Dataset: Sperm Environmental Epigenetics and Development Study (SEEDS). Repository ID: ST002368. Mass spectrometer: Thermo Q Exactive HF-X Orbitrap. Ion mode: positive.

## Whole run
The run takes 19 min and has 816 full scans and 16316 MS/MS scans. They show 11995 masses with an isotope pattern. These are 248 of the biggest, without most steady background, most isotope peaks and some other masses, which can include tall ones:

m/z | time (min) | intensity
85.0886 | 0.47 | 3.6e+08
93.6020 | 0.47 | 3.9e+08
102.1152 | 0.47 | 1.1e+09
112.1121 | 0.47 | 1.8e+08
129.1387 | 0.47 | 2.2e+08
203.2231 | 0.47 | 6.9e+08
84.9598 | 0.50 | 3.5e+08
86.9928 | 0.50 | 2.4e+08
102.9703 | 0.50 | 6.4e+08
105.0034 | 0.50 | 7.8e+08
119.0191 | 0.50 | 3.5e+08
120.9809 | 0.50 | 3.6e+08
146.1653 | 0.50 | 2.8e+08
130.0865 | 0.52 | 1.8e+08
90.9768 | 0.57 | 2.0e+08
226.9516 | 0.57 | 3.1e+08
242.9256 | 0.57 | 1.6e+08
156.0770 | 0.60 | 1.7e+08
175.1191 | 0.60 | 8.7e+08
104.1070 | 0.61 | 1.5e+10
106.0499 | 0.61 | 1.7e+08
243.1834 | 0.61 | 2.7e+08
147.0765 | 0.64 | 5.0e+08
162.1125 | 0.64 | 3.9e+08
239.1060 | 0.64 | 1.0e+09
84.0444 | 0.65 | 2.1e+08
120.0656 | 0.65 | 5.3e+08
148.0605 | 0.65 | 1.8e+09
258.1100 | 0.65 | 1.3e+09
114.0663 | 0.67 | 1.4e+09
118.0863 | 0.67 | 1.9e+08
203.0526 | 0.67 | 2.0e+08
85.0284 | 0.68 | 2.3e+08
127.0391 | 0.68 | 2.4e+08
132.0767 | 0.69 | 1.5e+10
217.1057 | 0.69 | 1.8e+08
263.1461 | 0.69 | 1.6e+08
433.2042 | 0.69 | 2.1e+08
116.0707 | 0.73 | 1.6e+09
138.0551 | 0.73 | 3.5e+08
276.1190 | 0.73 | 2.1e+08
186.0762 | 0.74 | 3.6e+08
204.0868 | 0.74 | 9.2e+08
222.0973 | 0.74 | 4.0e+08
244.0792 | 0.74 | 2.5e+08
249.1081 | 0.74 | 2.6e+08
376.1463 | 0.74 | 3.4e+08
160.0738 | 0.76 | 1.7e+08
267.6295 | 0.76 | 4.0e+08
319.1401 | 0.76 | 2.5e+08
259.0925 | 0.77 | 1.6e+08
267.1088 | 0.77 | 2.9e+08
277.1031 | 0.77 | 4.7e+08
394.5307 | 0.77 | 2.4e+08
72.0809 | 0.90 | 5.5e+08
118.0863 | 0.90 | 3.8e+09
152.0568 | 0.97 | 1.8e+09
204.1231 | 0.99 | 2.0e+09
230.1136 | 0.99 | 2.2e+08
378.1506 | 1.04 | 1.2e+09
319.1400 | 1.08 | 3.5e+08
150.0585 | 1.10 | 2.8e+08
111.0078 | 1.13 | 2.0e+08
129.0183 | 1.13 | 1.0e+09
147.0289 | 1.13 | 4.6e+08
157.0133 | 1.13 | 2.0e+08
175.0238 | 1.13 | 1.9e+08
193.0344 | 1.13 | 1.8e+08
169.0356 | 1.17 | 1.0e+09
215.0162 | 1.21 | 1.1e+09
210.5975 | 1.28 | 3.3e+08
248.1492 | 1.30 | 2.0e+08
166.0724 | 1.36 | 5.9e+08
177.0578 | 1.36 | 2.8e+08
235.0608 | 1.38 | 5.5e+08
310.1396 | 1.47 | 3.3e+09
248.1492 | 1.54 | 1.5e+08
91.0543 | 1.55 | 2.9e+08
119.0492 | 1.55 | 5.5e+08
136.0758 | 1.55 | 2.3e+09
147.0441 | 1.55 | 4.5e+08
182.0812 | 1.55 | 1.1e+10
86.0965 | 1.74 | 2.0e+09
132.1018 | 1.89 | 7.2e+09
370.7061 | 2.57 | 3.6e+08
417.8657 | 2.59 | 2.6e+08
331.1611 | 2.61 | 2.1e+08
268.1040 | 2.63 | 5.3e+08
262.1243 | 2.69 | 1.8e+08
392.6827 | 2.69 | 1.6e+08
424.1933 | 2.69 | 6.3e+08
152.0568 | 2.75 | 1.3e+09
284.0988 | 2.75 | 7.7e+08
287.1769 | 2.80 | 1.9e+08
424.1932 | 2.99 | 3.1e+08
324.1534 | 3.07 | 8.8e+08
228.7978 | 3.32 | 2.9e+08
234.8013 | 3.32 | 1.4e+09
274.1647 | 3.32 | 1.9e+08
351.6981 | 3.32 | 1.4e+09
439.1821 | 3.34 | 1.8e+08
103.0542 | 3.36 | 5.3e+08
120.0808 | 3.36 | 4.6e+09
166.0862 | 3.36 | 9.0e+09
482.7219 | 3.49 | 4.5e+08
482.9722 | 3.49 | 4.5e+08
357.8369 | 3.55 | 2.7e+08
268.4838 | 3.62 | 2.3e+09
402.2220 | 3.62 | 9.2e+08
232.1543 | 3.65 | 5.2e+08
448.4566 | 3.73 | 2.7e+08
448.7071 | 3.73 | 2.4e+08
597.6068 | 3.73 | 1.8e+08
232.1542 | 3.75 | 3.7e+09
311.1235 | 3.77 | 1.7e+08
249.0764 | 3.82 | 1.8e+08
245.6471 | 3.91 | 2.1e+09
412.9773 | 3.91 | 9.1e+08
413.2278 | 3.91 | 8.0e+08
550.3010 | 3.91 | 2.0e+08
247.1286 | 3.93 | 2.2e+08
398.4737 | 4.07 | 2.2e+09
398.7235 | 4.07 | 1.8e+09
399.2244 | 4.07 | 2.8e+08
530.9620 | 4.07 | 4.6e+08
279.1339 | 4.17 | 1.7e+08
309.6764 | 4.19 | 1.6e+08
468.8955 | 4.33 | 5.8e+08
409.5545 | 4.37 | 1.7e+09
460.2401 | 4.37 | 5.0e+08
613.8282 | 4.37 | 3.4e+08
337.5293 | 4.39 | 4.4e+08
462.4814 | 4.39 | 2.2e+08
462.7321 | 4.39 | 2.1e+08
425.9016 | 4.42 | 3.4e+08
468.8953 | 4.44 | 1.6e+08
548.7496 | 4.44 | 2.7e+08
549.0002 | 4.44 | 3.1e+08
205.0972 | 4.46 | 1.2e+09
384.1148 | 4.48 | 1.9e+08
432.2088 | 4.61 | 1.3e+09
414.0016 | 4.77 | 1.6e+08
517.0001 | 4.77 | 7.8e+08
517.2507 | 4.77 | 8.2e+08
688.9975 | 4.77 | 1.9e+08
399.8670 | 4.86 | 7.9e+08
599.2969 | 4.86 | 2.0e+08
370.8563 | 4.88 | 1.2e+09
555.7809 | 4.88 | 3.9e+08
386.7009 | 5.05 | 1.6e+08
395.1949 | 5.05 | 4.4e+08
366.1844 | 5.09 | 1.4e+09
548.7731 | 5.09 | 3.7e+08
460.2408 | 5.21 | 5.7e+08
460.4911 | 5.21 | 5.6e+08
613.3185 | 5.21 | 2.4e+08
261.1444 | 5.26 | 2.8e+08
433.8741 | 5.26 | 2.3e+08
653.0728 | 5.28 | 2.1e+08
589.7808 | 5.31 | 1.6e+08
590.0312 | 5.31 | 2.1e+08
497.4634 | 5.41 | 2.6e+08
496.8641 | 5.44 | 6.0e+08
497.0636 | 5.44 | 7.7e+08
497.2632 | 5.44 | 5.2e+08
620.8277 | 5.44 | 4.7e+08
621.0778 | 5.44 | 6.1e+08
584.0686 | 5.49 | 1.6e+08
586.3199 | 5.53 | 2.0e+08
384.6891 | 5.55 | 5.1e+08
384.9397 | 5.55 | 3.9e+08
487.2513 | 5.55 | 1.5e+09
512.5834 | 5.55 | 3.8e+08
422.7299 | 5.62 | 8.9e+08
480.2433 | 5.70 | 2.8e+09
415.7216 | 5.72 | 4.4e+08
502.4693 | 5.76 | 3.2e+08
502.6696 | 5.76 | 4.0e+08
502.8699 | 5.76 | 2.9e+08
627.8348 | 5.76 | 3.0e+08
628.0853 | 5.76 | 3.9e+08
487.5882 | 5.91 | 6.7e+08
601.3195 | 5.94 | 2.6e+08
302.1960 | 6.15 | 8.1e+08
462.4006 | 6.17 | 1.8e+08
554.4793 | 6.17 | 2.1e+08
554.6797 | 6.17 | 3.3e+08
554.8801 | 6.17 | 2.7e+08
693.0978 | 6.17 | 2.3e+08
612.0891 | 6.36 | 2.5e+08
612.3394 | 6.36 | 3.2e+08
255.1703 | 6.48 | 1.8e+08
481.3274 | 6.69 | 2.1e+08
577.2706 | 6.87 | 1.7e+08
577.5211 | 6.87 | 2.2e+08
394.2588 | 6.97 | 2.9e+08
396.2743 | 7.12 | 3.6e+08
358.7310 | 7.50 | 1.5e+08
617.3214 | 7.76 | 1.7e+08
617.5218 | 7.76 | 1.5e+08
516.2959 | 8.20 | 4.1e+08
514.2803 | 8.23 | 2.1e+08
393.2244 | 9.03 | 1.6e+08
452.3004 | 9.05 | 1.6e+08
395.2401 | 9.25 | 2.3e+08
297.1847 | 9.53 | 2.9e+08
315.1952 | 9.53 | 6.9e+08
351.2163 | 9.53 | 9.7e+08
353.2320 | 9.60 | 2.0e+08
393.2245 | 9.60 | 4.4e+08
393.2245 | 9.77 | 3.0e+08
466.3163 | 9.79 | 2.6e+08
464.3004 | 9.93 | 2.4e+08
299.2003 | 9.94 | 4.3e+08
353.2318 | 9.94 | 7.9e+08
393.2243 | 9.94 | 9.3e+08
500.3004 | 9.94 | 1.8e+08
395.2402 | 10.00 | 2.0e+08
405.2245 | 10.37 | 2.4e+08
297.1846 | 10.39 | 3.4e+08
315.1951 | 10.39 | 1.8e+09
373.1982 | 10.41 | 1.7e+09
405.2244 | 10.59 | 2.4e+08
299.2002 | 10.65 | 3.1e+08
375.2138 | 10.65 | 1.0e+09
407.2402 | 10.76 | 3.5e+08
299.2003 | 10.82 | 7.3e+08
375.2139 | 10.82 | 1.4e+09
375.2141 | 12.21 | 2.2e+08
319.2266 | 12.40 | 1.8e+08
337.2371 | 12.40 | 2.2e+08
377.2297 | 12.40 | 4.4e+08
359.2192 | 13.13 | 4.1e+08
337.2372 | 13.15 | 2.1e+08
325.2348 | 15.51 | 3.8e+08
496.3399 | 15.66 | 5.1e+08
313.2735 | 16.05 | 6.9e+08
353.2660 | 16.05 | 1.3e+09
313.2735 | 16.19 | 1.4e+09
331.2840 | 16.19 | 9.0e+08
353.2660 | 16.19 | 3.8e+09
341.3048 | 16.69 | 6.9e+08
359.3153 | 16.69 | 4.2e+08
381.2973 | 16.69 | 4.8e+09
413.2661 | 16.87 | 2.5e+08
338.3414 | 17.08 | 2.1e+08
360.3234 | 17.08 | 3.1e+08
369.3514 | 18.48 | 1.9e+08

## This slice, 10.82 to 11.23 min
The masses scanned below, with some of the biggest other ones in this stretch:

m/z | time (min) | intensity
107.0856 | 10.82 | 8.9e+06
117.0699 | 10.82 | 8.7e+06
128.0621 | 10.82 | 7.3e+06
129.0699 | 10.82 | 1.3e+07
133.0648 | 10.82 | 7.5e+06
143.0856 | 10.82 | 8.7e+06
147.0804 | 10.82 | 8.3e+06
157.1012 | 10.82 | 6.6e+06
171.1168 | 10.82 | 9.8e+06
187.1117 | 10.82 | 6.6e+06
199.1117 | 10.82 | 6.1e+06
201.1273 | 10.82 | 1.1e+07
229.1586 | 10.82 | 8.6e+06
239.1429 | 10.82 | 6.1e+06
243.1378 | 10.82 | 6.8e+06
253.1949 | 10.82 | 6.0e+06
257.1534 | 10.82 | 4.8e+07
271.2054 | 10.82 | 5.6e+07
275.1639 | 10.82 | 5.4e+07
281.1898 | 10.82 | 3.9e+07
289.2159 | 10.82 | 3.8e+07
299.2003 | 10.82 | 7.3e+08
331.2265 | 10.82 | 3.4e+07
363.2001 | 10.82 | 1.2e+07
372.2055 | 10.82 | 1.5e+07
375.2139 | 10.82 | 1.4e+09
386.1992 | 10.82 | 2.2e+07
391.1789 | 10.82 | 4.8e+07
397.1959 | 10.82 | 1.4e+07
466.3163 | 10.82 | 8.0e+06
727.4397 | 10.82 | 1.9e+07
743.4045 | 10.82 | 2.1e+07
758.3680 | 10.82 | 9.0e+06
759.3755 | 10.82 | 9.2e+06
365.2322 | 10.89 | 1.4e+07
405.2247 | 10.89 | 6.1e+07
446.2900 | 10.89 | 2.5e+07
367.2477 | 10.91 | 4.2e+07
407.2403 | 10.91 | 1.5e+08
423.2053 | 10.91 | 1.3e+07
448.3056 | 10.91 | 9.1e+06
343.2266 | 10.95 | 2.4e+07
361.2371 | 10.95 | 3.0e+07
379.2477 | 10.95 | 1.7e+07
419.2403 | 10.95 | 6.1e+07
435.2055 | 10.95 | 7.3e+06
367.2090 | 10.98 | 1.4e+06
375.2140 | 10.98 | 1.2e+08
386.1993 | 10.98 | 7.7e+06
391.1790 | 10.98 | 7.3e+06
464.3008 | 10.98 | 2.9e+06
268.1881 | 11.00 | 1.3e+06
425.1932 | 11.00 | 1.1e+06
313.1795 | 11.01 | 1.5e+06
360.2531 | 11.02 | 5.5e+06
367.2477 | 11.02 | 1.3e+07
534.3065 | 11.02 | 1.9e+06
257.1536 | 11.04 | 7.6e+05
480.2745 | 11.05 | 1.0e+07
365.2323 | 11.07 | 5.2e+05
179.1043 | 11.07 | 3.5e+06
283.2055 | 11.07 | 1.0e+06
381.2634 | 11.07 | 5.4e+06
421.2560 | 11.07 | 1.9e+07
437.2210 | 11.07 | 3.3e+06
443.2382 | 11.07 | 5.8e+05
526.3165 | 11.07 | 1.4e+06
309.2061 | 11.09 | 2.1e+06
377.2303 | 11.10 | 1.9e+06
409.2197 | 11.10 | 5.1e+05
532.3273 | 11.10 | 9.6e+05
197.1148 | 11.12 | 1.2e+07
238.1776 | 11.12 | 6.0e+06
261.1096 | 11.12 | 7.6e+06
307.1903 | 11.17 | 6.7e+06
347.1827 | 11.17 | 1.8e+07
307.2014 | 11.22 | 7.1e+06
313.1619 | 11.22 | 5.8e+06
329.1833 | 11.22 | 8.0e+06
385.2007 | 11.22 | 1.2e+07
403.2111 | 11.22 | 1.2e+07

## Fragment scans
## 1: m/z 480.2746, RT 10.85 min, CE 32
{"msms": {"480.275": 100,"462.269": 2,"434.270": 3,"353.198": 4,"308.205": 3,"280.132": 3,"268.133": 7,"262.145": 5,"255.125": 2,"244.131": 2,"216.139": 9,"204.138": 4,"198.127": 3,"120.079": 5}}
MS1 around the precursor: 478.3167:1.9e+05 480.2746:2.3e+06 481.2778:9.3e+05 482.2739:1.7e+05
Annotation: Ion C29H38NO5+, likely [M+H]+ of C29H37NO5; structure open. (p = 0.75).
Assigned peaks: 198.127 C14H16N+; 204.138 C13H18NO+; 216.139 C14H18NO+; 255.125 C16H17NO2+•; 262.145 C15H20NO3+; 268.133 C17H18NO2+; 353.198 C22H27NO3+•; 434.270 C28H36NO3+; 480.275 C29H38NO5+ (precursor)

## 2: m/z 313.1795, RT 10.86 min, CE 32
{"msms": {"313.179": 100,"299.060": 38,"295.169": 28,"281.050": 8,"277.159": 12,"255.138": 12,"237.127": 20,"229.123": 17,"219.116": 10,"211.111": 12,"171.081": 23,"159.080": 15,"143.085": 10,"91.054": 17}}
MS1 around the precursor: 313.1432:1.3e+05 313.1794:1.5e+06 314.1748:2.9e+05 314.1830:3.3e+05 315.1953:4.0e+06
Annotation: Mass differences fit H2O to 295.169, 2 H2O to 277.159. By mass alone: 143.085 C11H11+, 91.054 C7H7+. Possible markers: 91.054 (benzyl or tropylium). No confident formula. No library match.

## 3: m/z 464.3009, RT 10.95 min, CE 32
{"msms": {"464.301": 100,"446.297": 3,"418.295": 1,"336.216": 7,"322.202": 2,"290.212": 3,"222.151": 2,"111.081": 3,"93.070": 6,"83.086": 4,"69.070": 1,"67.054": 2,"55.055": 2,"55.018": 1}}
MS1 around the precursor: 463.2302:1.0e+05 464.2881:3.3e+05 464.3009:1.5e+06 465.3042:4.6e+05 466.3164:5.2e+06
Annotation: The ion is C26H42NO6+. (p = 0.97).
Assigned peaks: 55.018 C3H3O+; 55.055 C4H7+; 67.054 C5H7+; 69.070 C5H9+; 83.086 C6H11+; 93.070 C7H9+; 111.081 C7H11O+; 290.212 C18H28NO2+; 322.202 C18H28NO4+; 336.216 C19H30NO4+; 418.295 C25H40NO4+; 464.301 C26H42NO6+ (precursor)

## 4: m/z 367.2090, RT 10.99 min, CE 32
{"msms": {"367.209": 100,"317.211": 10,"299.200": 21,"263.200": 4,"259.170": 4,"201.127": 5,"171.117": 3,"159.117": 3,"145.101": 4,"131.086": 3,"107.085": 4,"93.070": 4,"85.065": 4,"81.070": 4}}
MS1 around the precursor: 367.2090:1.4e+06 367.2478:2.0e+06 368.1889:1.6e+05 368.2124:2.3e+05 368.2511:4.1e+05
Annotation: Tentative composition C18H32NaO6+. (p = 0.56) The spectrum may be mixed.
Assigned peaks: 81.070 C6H9+; 85.065 C5H9O+; 93.070 C7H9+; 107.085 C8H11+; 131.086 C10H11+; 145.101 C11H13+; 159.117 C12H15+; 171.117 C13H15+; 201.127 C14H17O+; 259.170 C17H23O2+; 263.200 C17H27O2+; 367.209 C18H32NaO6+ (precursor)

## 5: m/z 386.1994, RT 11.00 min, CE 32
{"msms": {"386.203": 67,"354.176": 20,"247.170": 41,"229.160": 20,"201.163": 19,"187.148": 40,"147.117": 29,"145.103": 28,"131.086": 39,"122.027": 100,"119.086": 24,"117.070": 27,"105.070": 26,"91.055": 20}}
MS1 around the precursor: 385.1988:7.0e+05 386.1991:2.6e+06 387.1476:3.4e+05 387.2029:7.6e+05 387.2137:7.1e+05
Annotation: By mass alone: 147.117 C11H15+, 131.086 C10H11+, 119.086 C9H11+, 117.070 C9H9+, 105.070 C8H9+, 91.055 C7H7+. Possible markers: 91.055 (benzyl or tropylium). No confident formula. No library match. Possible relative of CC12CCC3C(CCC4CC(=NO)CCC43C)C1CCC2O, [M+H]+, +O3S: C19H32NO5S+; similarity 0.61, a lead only.

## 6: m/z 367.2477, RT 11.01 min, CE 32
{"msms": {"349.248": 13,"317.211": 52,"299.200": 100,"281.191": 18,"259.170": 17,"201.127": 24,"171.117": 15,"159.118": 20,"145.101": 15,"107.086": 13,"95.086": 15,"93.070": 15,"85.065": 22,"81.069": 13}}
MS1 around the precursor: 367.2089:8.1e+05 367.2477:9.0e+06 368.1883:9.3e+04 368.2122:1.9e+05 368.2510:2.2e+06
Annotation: The ion is C21H35O5+. (p = 1.00).
Assigned peaks: 81.069 C6H9+; 85.065 C5H9O+; 93.070 C7H9+; 95.086 C7H11+; 107.086 C8H11+; 145.101 C11H13+; 159.118 C12H15+; 171.117 C13H15+; 201.127 C14H17O+; 281.191 C20H25O+; 299.200 C20H27O2+; 317.211 C20H29O3+

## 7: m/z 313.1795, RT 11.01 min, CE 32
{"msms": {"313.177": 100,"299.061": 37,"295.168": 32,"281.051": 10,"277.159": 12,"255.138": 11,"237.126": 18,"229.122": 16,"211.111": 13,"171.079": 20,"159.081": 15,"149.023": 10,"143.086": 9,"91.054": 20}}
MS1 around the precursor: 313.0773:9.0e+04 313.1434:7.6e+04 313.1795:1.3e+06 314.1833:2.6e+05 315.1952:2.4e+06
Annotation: Mass differences fit H2O to 295.168, 2 H2O to 277.159. By mass alone: 143.086 C11H11+, 91.054 C7H7+. Possible markers: 91.054 (benzyl or tropylium). No confident formula. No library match.

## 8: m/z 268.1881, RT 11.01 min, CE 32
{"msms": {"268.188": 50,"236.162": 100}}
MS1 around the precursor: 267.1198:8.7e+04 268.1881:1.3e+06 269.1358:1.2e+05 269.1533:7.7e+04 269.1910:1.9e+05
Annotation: Tentative composition C13H27NNaO3+. A better scan would help confirm this. (p = 0.82).
Assigned peaks: 236.162 C12H23NNaO2+; 268.188 C13H27NNaO3+ (precursor)

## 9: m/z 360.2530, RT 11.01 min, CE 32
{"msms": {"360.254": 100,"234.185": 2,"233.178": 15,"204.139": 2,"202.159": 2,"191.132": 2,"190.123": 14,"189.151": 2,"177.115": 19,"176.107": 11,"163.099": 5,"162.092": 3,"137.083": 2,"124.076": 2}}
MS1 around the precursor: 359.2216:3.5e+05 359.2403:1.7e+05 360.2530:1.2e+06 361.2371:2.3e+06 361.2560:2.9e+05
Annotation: The ion is C22H34NO3+. (p = 0.90).
Assigned peaks: 124.076 C7H10NO+; 162.092 C10H12NO+; 163.099 C10H13NO+•; 176.107 C11H14NO+; 190.123 C12H16NO+; 202.159 C14H20N+; 204.139 C13H18NO+; 233.178 C15H23NO+•; 234.185 C15H24NO+; 360.254 C22H34NO3+ (precursor)

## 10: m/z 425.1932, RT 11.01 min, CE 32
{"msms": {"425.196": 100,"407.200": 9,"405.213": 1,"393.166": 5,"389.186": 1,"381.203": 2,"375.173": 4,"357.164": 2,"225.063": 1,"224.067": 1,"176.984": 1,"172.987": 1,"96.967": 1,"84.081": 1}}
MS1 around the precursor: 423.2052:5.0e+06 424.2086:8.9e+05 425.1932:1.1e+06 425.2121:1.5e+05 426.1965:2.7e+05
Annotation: Mass differences fit CO2 to 381.203. By mass alone: 84.081 C5H10N+. No confident formula. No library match.

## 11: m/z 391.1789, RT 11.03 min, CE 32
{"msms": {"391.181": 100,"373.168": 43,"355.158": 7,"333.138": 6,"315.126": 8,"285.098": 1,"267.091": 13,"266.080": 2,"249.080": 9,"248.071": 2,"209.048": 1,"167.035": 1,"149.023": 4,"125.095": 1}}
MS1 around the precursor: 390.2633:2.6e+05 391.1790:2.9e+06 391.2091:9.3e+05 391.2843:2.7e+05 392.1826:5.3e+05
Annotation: Mass differences fit H2O to 373.168, 2 H2O to 355.158. Candidate ion formulas, none certain: C19H24FN4O4+ 0.27. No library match.

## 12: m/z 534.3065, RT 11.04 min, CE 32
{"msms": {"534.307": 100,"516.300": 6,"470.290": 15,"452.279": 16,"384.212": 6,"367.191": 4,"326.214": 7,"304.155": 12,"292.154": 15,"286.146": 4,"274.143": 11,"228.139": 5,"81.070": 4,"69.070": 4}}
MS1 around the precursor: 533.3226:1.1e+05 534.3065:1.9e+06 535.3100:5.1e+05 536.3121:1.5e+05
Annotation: Ion C29H44NO8+, likely [M+H]+ of C29H43NO8; structure open. (p = 0.76).
Assigned peaks: 69.070 C5H9+; 81.070 C6H9+; 228.139 C15H18NO+; 274.143 C16H20NO3+; 292.154 C16H22NO4+; 304.155 C17H22NO4+; 452.279 C28H38NO4+; 470.290 C28H40NO5+; 534.307 C29H44NO8+ (precursor)

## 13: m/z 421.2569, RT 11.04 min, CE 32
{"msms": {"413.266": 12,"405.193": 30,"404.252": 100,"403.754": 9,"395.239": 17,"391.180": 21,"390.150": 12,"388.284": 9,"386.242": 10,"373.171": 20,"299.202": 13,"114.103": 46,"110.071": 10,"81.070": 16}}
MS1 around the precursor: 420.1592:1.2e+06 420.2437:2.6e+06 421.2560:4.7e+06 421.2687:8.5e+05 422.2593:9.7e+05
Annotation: The ion is C22H38NaO6+. A better scan would help confirm this.

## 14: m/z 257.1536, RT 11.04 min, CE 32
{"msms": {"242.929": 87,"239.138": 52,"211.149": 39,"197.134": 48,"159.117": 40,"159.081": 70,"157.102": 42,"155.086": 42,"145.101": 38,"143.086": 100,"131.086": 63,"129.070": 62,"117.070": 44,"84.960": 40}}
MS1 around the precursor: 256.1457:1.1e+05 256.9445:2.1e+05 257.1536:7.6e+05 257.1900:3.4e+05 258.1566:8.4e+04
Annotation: Mass differences fit CH2O2 to 211.149, C2H4O2 to 197.134. By mass alone: 159.117 C12H15+, 157.102 C12H13+, 155.086 C12H11+, 145.101 C11H13+, 143.086 C11H11+, 131.086 C10H11+, 129.070 C10H9+, 117.070 C9H9+. No confident formula. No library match.

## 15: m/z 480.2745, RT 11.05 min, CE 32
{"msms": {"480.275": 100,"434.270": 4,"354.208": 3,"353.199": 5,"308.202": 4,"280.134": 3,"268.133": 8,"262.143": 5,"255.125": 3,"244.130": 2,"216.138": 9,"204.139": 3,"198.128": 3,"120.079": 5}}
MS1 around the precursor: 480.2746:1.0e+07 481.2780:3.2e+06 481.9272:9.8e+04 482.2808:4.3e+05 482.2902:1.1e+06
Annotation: Ion C29H38NO5+, likely [M+H]+ of C29H37NO5; structure open. (p = 0.74).
Assigned peaks: 198.128 C14H16N+; 204.139 C13H18NO+; 216.138 C14H18NO+; 255.125 C16H17NO2+•; 262.143 C15H20NO3+; 268.133 C17H18NO2+; 280.134 C18H18NO2+; 353.199 C22H27NO3+•; 354.208 C22H28NO3+; 434.270 C28H36NO3+; 480.275 C29H38NO5+ (precursor)

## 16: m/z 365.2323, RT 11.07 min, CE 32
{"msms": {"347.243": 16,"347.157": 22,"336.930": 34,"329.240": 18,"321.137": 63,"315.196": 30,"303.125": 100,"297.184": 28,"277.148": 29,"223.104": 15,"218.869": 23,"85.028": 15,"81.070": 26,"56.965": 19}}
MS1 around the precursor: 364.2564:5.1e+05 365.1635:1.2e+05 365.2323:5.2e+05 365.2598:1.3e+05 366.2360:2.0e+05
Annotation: Tentative composition C21H33O5+.

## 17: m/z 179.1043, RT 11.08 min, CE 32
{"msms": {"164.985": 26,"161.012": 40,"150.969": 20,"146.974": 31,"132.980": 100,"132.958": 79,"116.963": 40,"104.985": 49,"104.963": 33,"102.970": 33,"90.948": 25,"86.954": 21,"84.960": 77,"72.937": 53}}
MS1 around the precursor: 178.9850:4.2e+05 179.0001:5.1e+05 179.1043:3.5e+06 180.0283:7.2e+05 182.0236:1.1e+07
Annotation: Tentative composition C9H16NaO2+. This ion alone may not settle the call. Some main peaks are unassigned, so the spectrum may be mixed.

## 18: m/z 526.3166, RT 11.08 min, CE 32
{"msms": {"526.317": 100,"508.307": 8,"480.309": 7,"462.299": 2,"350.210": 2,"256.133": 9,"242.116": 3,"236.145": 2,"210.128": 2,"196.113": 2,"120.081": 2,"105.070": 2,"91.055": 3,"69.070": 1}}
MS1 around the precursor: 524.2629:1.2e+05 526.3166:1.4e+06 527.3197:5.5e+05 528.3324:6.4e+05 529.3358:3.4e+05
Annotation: Tentative composition C31H44NO6+. (p = 0.81).
Assigned peaks: 69.070 C5H9+; 91.055 C7H7+; 105.070 C8H9+; 120.081 C8H10N+; 196.113 C14H14N+; 210.128 C15H16N+; 256.133 C16H18NO2+; 350.210 C20H30O5+•; 462.299 C27H42O6+•; 480.309 C30H42NO4+; 508.307 C31H42NO5+; 526.317 C31H44NO6+ (precursor)

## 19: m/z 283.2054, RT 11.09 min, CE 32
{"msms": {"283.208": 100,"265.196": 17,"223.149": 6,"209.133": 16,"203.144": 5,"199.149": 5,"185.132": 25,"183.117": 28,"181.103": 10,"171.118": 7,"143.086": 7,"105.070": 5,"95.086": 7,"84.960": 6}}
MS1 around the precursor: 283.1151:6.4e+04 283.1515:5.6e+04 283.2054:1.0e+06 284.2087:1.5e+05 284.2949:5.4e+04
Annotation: By mass alone: 105.070 C8H9+, 95.086 C7H11+. No confident formula. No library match.

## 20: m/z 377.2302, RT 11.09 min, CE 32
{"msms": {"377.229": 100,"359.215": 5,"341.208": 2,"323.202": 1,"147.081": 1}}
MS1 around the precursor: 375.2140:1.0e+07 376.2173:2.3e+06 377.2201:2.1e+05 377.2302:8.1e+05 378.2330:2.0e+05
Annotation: Ion C20H34NaO5+, likely [M+Na]+ of C20H34O5; structure open.

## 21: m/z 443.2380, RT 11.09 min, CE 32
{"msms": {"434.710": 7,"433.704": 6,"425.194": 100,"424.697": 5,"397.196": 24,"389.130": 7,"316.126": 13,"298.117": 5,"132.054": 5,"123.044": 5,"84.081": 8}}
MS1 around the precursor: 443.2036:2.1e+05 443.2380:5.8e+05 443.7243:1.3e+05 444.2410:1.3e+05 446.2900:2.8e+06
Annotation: Mass differences fit C2H6O to 397.196. By mass alone: 123.044 C7H7O2+, 84.081 C5H10N+. No confident formula. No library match.

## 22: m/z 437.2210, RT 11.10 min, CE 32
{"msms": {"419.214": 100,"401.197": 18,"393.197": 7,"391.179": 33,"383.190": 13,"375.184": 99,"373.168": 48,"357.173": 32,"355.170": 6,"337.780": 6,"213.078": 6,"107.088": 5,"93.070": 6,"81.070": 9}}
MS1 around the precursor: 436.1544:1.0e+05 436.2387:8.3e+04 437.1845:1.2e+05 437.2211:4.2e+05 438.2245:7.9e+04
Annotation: Mass differences fit C2H6O to 391.179, 3 H2O to 383.190. By mass alone: 93.070 C7H9+, 81.070 C6H9+. No confident formula. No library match.

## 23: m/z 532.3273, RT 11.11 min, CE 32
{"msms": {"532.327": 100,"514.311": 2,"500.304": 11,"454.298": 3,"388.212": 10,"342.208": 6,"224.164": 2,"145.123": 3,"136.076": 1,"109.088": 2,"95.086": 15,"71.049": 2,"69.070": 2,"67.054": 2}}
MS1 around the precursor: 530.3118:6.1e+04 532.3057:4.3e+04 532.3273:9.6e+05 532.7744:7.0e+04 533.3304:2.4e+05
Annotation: By mass alone: 145.123 C8H17O2+, 136.076 C8H10NO+, 95.086 C7H11+, 71.049 C4H7O+, 69.070 C5H9+, 67.054 C5H7+. No confident formula. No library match.

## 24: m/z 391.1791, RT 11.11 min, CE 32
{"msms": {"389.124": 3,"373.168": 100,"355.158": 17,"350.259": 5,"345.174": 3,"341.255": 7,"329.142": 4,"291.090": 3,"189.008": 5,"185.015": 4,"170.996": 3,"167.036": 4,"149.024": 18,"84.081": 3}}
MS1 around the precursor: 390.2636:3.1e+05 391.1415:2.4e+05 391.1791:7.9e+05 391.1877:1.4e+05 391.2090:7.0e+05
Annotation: Reads as metal adduct ion. (p = 0.50) The spectrum may be mixed.

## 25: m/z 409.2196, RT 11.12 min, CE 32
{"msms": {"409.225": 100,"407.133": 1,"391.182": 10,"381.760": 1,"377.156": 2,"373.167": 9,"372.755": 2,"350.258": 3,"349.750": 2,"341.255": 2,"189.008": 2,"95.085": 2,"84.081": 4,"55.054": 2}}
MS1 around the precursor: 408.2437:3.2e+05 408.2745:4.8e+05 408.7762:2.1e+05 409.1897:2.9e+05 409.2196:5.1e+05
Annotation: By mass alone: 95.085 C7H11+, 84.081 C5H10N+, 55.054 C4H7+. Possible markers: 84.081 (lysine or pipecolate immonium). No confident formula. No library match. The spectrum may be mixed.

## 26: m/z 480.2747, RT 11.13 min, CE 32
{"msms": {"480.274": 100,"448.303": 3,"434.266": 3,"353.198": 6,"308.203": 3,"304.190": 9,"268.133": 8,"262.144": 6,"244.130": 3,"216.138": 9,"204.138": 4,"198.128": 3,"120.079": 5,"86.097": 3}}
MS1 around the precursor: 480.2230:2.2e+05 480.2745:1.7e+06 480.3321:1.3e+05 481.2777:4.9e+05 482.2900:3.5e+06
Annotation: Ion C29H38NO5+, likely [M+H]+ of C29H37NO5; structure open. (p = 0.74).
Assigned peaks: 86.097 C5H12N+; 198.128 C14H16N+; 204.138 C13H18NO+; 216.138 C14H18NO+; 262.144 C15H20NO3+; 268.133 C17H18NO2+; 304.190 C18H26NO3+; 353.198 C22H27NO3+•; 480.274 C29H38NO5+ (precursor)

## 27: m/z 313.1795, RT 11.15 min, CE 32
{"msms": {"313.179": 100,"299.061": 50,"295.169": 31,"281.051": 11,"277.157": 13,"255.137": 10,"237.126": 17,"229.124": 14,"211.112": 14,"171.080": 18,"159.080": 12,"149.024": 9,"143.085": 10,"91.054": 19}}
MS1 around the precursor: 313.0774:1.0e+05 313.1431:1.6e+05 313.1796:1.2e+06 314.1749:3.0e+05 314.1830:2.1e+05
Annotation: Mass differences fit H2O to 295.169. By mass alone: 91.054 C7H7+. Possible markers: 91.054 (benzyl or tropylium). No confident formula. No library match.

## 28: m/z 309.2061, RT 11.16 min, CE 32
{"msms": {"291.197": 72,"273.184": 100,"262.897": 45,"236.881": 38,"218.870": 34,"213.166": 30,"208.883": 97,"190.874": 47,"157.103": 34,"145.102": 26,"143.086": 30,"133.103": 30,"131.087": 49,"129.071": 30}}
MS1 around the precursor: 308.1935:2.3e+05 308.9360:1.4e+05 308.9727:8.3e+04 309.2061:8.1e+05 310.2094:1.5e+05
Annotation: Mass differences fit H2O to 291.197, 2 H2O to 273.184. By mass alone: 145.102 C11H13+. No confident formula. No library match.

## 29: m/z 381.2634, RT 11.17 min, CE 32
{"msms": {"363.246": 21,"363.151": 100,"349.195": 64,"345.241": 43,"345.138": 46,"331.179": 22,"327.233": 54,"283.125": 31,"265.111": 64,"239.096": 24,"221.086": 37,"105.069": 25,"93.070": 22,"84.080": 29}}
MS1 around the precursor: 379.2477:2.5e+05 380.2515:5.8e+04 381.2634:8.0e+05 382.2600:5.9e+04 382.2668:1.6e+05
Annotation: Mass differences fit 3 H2O to 327.233. By mass alone: 93.070 C7H9+. No confident formula. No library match.

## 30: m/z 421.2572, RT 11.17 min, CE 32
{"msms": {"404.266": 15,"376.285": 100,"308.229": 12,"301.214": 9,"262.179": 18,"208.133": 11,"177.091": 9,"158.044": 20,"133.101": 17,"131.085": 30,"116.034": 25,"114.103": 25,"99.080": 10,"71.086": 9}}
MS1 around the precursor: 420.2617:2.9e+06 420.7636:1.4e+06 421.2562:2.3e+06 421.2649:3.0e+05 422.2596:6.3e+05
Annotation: The ion is C22H38NaO6+. A better scan would help confirm this. Some main peaks are unassigned, so the spectrum may be mixed.

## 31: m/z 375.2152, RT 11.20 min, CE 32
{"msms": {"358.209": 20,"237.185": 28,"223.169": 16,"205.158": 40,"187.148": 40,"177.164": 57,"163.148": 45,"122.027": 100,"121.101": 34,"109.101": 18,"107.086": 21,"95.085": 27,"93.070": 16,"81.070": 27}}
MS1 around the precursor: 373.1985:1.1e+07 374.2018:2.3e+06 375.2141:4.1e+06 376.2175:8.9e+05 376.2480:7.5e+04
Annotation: Ion C20H32NaO5+, likely [M+Na]+ of C20H32O5; structure open. A better scan would help confirm this. (p = 0.72).
Assigned peaks: 81.070 C6H9+; 93.070 C7H9+; 95.085 C7H11+; 107.086 C8H11+; 109.101 C8H13+; 121.101 C9H13+; 163.148 C12H19+; 177.164 C13H21+; 187.148 C14H19+; 205.158 C14H21O+; 223.169 C14H23O2+; 237.185 C15H25O2+
Possible structures for C20H32O5 [M+Na]+ (probability): Prostaglandin E2, CCCCCC(O)C=CC1C(O)CC(=O)C1CC=CCCCC(=O)O, p=37%; PGI2, CCCCCC(O)C=CC1C(O)CC2OC(=CCCCC(=O)O)CC21, p=18%; PGD2 (LMFA03010004), CCCCCC(O)C=CC1C(=O)CC(O)C1CC=CCCCC(=O)O, p=7%; Prostaglandin H2, CCCCCC(O)C=CC1C2CC(OO2)C1CC=CCCCC(=O)O, p=4%; CCCCCC1C(=O)CC(O)C1C=CC(O)CC=CCCCC(=O)O, p=4%; something else, p=30%

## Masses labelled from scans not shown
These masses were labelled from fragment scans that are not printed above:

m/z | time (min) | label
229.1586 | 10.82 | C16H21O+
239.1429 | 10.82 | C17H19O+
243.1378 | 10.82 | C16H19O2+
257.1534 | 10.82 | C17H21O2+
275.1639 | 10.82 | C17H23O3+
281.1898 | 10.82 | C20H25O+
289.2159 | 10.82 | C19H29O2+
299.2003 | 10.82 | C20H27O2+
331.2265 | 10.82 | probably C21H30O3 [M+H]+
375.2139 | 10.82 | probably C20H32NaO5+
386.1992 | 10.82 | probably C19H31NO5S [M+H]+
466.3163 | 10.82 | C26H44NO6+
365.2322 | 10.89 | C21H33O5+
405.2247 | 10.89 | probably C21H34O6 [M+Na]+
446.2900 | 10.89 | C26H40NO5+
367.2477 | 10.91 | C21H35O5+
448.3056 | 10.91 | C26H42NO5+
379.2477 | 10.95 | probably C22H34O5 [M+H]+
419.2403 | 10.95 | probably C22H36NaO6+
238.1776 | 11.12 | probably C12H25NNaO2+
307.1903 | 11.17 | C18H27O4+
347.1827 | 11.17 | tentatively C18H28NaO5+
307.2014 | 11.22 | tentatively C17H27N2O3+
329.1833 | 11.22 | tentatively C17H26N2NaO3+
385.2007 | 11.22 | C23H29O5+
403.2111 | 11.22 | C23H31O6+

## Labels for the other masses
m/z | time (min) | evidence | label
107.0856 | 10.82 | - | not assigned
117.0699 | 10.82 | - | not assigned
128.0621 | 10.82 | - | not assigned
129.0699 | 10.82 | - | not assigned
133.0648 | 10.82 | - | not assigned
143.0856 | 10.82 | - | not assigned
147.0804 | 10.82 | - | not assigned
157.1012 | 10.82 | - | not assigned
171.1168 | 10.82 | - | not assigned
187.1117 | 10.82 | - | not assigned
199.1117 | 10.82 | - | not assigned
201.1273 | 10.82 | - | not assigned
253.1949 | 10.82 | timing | probably [M+H-2H2O]+ of the molecule that gives 289.2159 (C19H28O2)
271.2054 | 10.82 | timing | probably [M+H-H2O]+ of the molecule that gives 289.2159 (C19H28O2)
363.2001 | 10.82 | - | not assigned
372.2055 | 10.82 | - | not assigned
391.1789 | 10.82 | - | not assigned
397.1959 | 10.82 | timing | probably [M+2Na-H]+ of the molecule that gives 375.2139 (C20H32O5)
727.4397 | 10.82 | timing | probably [2M+Na]+ of the molecule that gives 375.2139 (C20H32O5)
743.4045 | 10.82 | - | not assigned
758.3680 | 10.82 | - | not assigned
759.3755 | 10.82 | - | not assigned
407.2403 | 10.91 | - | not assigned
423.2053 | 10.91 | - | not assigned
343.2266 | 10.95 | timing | probably [M+H-2H2O]+ of the molecule that gives 379.2477 (C22H34O5)
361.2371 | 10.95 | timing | probably [M+H-H2O]+ of the molecule that gives 379.2477 (C22H34O5)
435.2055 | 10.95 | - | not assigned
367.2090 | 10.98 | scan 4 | tentatively C18H32NaO6+ (the spectrum may be mixed)
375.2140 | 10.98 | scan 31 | probably C20H32O5 [M+Na]+
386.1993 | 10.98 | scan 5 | not assigned
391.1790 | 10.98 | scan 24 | probably a metal adduct ion
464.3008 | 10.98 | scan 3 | C26H42NO6+
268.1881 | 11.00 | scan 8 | tentatively C13H27NNaO3+
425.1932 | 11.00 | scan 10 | not assigned
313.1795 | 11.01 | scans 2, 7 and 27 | not assigned
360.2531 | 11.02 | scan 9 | C22H34NO3+
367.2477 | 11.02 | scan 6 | C21H35O5+
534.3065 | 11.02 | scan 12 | probably C29H43NO8 [M+H]+
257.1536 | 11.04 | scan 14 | not assigned
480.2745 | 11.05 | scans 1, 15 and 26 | probably C29H37NO5 [M+H]+
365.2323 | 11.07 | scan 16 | tentatively C21H33O5+
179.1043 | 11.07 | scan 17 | tentatively C9H16NaO2+ (the spectrum may be mixed)
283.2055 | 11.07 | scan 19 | not assigned
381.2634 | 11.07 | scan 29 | not assigned
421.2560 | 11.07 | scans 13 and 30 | probably C22H38NaO6+
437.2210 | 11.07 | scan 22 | not assigned
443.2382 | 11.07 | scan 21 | not assigned
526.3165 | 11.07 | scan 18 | tentatively C31H44NO6+
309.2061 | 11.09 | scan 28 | not assigned
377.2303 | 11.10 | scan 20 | probably C20H34O5 [M+Na]+
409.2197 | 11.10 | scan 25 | not assigned
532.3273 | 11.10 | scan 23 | not assigned
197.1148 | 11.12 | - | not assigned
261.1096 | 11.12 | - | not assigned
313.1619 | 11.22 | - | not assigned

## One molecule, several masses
- At 10.82 min, 3 masses probably come from one molecule, C20H32O5: 375.2139 [M+Na]+, 397.1959 [M+2Na-H]+ and 727.4397 [2M+Na]+.
- At 10.82 min, 3 masses probably come from one molecule, C19H28O2: 289.2159 [M+H]+, 271.2054 [M+H-H2O]+ and 253.1949 [M+H-2H2O]+.
- At 10.95 min, 3 masses probably come from one molecule, C22H34O5: 379.2477 [M+H]+, 361.2371 [M+H-H2O]+ and 343.2266 [M+H-2H2O]+.